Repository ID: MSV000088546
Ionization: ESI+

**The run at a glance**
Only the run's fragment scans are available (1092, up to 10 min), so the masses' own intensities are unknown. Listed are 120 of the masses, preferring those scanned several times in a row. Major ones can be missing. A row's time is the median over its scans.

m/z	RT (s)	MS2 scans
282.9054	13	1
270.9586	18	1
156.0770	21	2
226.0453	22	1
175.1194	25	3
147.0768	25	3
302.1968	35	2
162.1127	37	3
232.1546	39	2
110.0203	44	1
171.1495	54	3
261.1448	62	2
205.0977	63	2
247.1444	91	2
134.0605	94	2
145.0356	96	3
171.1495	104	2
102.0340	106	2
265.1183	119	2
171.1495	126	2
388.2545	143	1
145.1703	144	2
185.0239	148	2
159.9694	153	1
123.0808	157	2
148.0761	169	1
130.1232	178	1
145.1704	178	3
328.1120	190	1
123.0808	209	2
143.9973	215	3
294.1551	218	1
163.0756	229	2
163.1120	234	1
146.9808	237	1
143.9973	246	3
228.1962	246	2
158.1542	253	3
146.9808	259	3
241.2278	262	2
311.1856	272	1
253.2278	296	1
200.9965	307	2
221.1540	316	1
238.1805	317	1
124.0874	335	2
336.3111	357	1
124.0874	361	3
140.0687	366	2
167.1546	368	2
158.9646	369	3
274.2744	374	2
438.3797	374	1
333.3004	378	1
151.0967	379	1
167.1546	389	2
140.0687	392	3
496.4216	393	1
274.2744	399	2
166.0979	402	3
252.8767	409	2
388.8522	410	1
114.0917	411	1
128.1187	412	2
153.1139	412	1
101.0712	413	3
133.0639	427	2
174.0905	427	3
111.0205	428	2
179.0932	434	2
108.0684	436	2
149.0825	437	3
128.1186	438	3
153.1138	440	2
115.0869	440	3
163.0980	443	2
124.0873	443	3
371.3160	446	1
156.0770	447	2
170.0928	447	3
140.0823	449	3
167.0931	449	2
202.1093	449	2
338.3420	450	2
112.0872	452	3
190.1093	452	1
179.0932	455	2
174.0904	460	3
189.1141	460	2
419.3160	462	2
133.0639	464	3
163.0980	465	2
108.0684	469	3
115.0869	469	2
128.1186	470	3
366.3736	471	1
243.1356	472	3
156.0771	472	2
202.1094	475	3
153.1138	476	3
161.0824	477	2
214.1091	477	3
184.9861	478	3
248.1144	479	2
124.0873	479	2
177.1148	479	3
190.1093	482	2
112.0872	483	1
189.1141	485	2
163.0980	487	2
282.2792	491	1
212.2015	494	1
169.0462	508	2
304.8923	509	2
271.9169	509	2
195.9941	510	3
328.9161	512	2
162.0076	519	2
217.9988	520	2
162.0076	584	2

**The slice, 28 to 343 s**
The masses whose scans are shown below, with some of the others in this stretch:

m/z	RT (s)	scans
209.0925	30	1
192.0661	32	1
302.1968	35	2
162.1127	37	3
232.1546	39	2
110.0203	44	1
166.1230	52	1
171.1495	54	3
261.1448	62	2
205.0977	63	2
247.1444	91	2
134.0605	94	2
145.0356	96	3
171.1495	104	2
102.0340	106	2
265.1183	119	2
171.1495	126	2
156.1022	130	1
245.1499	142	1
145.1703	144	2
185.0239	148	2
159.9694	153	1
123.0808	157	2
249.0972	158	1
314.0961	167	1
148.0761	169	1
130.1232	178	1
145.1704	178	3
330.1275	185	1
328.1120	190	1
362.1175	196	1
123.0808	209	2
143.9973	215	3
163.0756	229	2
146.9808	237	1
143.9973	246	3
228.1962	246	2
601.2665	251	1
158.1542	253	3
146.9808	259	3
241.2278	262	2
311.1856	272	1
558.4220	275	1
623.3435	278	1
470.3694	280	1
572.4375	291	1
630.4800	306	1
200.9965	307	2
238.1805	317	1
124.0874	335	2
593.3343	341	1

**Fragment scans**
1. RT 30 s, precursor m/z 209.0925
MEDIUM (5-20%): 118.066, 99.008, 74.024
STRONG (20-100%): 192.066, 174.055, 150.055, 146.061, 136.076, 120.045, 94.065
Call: Level 2: Kynurenine | C10H12N2O3 | [M+H]+ | Nc1ccccc1C(=O)CC(N)C(=O)O. Compound class: Organooxygen compounds.
Assigned peaks:
- 74.024: C2H4NO2+
- 94.065: C6H8N+
- 99.008: C4H3O3+
- 118.066: C8H8N+
- 120.045: C7H6NO+
- 136.076: C8H10NO+
- 146.061: C9H8NO+
- 150.055: C8H8NO2+
- 174.055: C10H8NO2+
- 192.066: C10H10NO3+

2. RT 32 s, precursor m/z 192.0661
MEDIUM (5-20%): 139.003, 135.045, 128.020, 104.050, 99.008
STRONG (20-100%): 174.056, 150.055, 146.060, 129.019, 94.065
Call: Appears at about the same time as scan 1, and together they fit one molecule, C10H12N2O3, as [M+H]+ there and [M+H-NH3]+ here. That would make the ion C10H10NO3+.
Assigned peaks:
- 94.065: C6H8N+
- 99.008: C4H3O3+
- 104.050: C7H6N+
- 135.045: C8H7O2+
- 146.060: C9H8NO+
- 150.055: C8H8NO2+
- 174.056: C10H8NO2+

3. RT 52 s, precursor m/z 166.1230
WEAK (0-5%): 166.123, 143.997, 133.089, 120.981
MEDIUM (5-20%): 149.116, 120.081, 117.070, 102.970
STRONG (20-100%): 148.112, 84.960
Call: Ion formula C10H16NO+; adduct and structure open. (p = 1.00). Likely class: Benzene and substituted derivatives.
Assigned peaks:
- 117.070: C9H9+
- 120.081: C8H10N+
- 148.112: C10H14N+
- 166.123: C10H16NO+ (precursor)

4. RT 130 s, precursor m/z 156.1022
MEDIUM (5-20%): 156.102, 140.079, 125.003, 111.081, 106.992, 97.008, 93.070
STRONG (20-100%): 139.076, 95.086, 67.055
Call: Ion formula C8H14NO2+; adduct and structure open. (p = 0.98).
Assigned peaks:
- 67.055: C5H7+
- 93.070: C7H9+
- 95.086: C7H11+
- 111.081: C7H11O+
- 139.076: C8H11O2+
- 156.102: C8H14NO2+ (precursor)

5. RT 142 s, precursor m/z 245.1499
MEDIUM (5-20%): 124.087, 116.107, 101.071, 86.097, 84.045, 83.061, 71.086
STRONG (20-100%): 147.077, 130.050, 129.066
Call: Level 2: C11H20N2O4 | [M+H]+ | CCCCCC(=O)NC(CCC(N)=O)C(=O)O A positional isomer or stereoisomer could give the same spectrum.
Assigned peaks:
- 71.086: C5H11+
- 83.061: C4H7N2+
- 84.045: C4H6NO+
- 101.071: C4H9N2O+
- 116.107: C6H14NO+
- 129.066: C5H9N2O2+
- 130.050: C5H8NO3+
- 147.077: C5H11N2O3+

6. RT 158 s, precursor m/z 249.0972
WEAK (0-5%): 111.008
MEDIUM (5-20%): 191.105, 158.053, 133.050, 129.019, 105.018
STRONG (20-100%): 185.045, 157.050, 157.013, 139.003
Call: Likely formula C10H16O7 ([M+H]+, ion C10H17O7+). (p = 1.00). Likely class: Carboxylic acids and derivatives.
Assigned peaks:
- 105.018: C3H5O4+
- 111.008: C5H3O3+
- 129.019: C5H5O4+
- 133.050: C5H9O4+
- 157.050: C7H9O4+
- 185.045: C8H9O5+

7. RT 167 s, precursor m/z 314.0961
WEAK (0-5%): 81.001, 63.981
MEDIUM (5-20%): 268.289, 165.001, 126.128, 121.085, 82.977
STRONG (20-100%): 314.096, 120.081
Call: Formula C16H15N3O2S ([M+H]+), rings plus double bonds: 11. No structure assigned.
Assigned peaks:
- 81.001: CH5O2S+
- 120.081: C8H10N+
- 165.001: C8H5O2S+
- 314.096: C16H16N3O2S+ (precursor)

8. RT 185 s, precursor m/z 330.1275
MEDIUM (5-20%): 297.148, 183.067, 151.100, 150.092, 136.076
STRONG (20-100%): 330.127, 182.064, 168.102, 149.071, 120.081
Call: [M+H]+, C17H19N3O2S, n1cc(C)c(OC)c(C)c1CSc1nc2ccc(OC)cc2[nH]1, Ufiprazole [level 2]. Compound class: Benzimidazoles.
Assigned peaks:
- 120.081: C8H10N+
- 136.076: C8H10NO+
- 149.071: C8H9N2O+
- 150.092: C9H12NO+
- 151.100: C9H13NO+•
- 168.102: C9H14NO2+
- 182.064: C9H12NOS+
- 297.148: C17H19N3O2+•
- 330.127: C17H20N3O2S+ (precursor)

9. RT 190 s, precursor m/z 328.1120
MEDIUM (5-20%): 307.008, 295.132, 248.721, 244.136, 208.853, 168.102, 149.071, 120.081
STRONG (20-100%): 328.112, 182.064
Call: Likely formula C17H17N3O2S ([M+H]+, ion C17H18N3O2S+). (p = 0.91).
Structure candidates for C17H17N3O2S [M+H]+, most likely first:
- COc1c(C)cnc(CSc2nc(O)c3ccccc3n2)c1C, p=13%
- other, p=87%
Assigned peaks:
- 120.081: C8H10N+
- 149.071: C8H9N2O+
- 168.102: C9H14NO2+
- 182.064: C9H12NOS+
- 295.132: C17H17N3O2+•
- 328.112: C17H18N3O2S+ (precursor)

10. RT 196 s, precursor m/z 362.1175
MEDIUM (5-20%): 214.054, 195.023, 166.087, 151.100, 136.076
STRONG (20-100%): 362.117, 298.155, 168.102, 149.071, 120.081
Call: Tentative: Omeprazole sulfone (C17H19N3O4S, [M+H]+), COc1ccc2[nH]c(S(=O)(=O)Cc3ncc(C)c(OC)c3C)nc2c1, or a close isomer. Class: Organoheterocyclic compounds > Benzimidazoles.
Assigned peaks:
- 120.081: C8H10N+
- 136.076: C8H10NO+
- 149.071: C8H9N2O+
- 151.100: C9H13NO+•
- 166.087: C9H12NO2+
- 168.102: C9H14NO2+
- 214.054: C9H12NO3S+
- 298.155: C17H20N3O2+
- 362.117: C17H20N3O4S+ (precursor)

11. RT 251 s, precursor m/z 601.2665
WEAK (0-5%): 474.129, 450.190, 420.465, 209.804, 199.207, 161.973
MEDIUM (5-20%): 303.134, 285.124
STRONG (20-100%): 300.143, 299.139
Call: Likely formula C33H36N4O7 ([M+H]+, ion C33H37N4O7+). (p = 0.91). Likely class: Tetrapyrroles and derivatives.
Assigned peaks:
- 285.124: C16H17N2O3+
- 299.139: C17H19N2O3+
- 303.134: C16H19N2O4+

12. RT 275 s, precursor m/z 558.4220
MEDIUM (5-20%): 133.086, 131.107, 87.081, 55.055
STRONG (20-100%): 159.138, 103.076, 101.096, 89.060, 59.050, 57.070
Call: Likely formula C27H56O10 ([M+NH4]+, ion C27H60NO10+). (p = 0.96). Likely class: Organooxygen compounds.
Assigned peaks:
- 55.055: C4H7+
- 57.070: C4H9+
- 59.050: C3H7O+
- 87.081: C5H11O+
- 89.060: C4H9O2+
- 101.096: C6H13O+
- 103.076: C5H11O2+
- 131.107: C7H15O2+
- 133.086: C6H13O3+
- 159.138: C9H19O2+

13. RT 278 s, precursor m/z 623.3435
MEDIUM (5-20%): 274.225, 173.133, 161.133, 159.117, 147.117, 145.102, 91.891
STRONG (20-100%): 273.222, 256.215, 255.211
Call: Likely formula C33H50O11 ([M+H]+, ion C33H51O11+). (p = 0.94). Likely class: Steroids and steroid derivatives.
Structure candidates for C33H50O11 [M+H]+, most likely first:
- CC1C2C(CC3C4CCC5CC(OC6OC(C(=O)O)C(O)C(O)C6O)CCC5(C)C4CCC32C)OC12CCC(C(=O)O)CO2 (in silico), p=14%
- other, p=86%
Assigned peaks:
- 145.102: C11H13+
- 147.117: C11H15+
- 159.117: C12H15+
- 161.133: C12H17+
- 173.133: C13H17+
- 255.211: C19H27+
- 273.222: C19H29O+

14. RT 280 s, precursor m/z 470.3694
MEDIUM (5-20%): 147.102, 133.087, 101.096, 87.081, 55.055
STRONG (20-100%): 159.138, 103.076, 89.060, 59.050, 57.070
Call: Likely formula C23H48O8 ([M+NH4]+, ion C23H52NO8+). (p = 0.96). Likely class: Organooxygen compounds.
Structure candidates for C23H48O8 [M+NH4]+, most likely first:
- CCCCOCCCOCCOCCOCCOCCOCCOCCOCCCC (in silico), p=8%
- CCCCCOCCOCCOCCOCCOCCOCCOCCOCCCC, p=4%
- other, p=88%
Assigned peaks:
- 55.055: C4H7+
- 57.070: C4H9+
- 59.050: C3H7O+
- 87.081: C5H11O+
- 89.060: C4H9O2+
- 101.096: C6H13O+
- 103.076: C5H11O2+
- 133.087: C6H13O3+
- 147.102: C7H15O3+
- 159.138: C9H19O2+

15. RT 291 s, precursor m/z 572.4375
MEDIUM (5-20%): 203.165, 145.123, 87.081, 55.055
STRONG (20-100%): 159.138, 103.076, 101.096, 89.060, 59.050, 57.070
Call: Likely formula C28H58O10 ([M+NH4]+, ion C28H62NO10+). (p = 0.95). Likely class: Organooxygen compounds.
Assigned peaks:
- 55.055: C4H7+
- 57.070: C4H9+
- 59.050: C3H7O+
- 87.081: C5H11O+
- 89.060: C4H9O2+
- 101.096: C6H13O+
- 103.076: C5H11O2+
- 145.123: C8H17O2+
- 159.138: C9H19O2+
- 203.165: C11H23O3+

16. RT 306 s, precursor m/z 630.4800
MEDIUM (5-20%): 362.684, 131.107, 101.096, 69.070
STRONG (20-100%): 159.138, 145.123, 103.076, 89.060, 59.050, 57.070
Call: Likely formula C31H64O11 ([M+NH4]+, ion C31H68NO11+). (p = 0.94). Likely class: Organooxygen compounds.
Assigned peaks:
- 57.070: C4H9+
- 59.050: C3H7O+
- 69.070: C5H9+
- 89.060: C4H9O2+
- 101.096: C6H13O+
- 103.076: C5H11O2+
- 131.107: C7H15O2+
- 145.123: C8H17O2+
- 159.138: C9H19O2+

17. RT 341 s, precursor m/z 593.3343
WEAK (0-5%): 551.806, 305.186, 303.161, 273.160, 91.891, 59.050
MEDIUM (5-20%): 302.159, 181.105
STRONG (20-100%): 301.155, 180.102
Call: Ion formula C33H45N4O6+; adduct and structure open. (p = 1.00). Likely class: Tetrapyrroles and derivatives.
Assigned peaks:
- 180.102: C10H14NO2+
- 273.160: C16H21N2O2+
- 301.155: C17H21N2O3+

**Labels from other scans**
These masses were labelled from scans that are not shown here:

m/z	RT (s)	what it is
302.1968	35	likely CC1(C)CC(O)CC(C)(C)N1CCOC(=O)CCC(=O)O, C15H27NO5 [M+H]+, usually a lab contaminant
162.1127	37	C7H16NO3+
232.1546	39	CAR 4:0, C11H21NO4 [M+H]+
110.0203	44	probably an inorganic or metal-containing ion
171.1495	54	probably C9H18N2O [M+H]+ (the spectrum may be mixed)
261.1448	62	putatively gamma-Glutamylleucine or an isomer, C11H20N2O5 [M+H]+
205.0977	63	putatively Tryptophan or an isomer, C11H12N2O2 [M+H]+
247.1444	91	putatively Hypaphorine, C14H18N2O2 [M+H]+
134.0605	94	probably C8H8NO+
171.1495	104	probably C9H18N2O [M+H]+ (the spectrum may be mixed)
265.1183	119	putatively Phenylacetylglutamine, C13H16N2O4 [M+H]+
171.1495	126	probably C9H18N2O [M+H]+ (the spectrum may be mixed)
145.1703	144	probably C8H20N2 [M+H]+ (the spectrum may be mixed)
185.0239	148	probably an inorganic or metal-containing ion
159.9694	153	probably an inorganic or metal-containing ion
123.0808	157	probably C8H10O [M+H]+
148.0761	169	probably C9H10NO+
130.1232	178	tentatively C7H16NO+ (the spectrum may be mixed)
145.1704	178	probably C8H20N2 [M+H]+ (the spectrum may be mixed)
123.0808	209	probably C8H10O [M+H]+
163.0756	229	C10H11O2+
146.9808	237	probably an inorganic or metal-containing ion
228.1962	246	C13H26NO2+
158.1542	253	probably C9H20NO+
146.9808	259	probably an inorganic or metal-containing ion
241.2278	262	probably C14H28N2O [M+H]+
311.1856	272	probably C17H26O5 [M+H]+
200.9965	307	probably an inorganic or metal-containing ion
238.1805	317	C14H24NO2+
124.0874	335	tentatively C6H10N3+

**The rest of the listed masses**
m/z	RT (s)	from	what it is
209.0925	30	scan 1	putatively Kynurenine, C10H12N2O3 [M+H]+
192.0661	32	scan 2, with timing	probably [M+H-NH3]+ of the molecule that gives 209.0925 (putatively Kynurenine)
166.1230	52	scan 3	C10H16NO+
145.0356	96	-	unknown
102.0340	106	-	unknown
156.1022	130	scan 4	C8H14NO2+
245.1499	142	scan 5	putatively CCCCCC(=O)NC(CCC(N)=O)C(=O)O, C11H20N2O4 [M+H]+
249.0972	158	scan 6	probably C10H16O7 [M+H]+
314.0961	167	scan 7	probably C16H15N3O2S [M+H]+
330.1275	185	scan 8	putatively Ufiprazole, C17H19N3O2S [M+H]+
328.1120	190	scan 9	probably C17H17N3O2S [M+H]+
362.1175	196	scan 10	tentatively Omeprazole sulfone or an isomer, C17H19N3O4S [M+H]+
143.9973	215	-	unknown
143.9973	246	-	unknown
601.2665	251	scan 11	probably C33H36N4O7 [M+H]+
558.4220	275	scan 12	probably C27H56O10 [M+NH4]+
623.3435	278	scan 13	probably C33H50O11 [M+H]+
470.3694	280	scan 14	probably C23H48O8 [M+NH4]+
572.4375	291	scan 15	probably C28H58O10 [M+NH4]+
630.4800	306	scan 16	probably C31H64O11 [M+NH4]+
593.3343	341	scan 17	C33H45N4O6+

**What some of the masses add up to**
- At 30 s, 2 masses probably come from one molecule, putatively Kynurenine (C10H12N2O3): 209.0925 [M+H]+ and 192.0661 [M+H-NH3]+.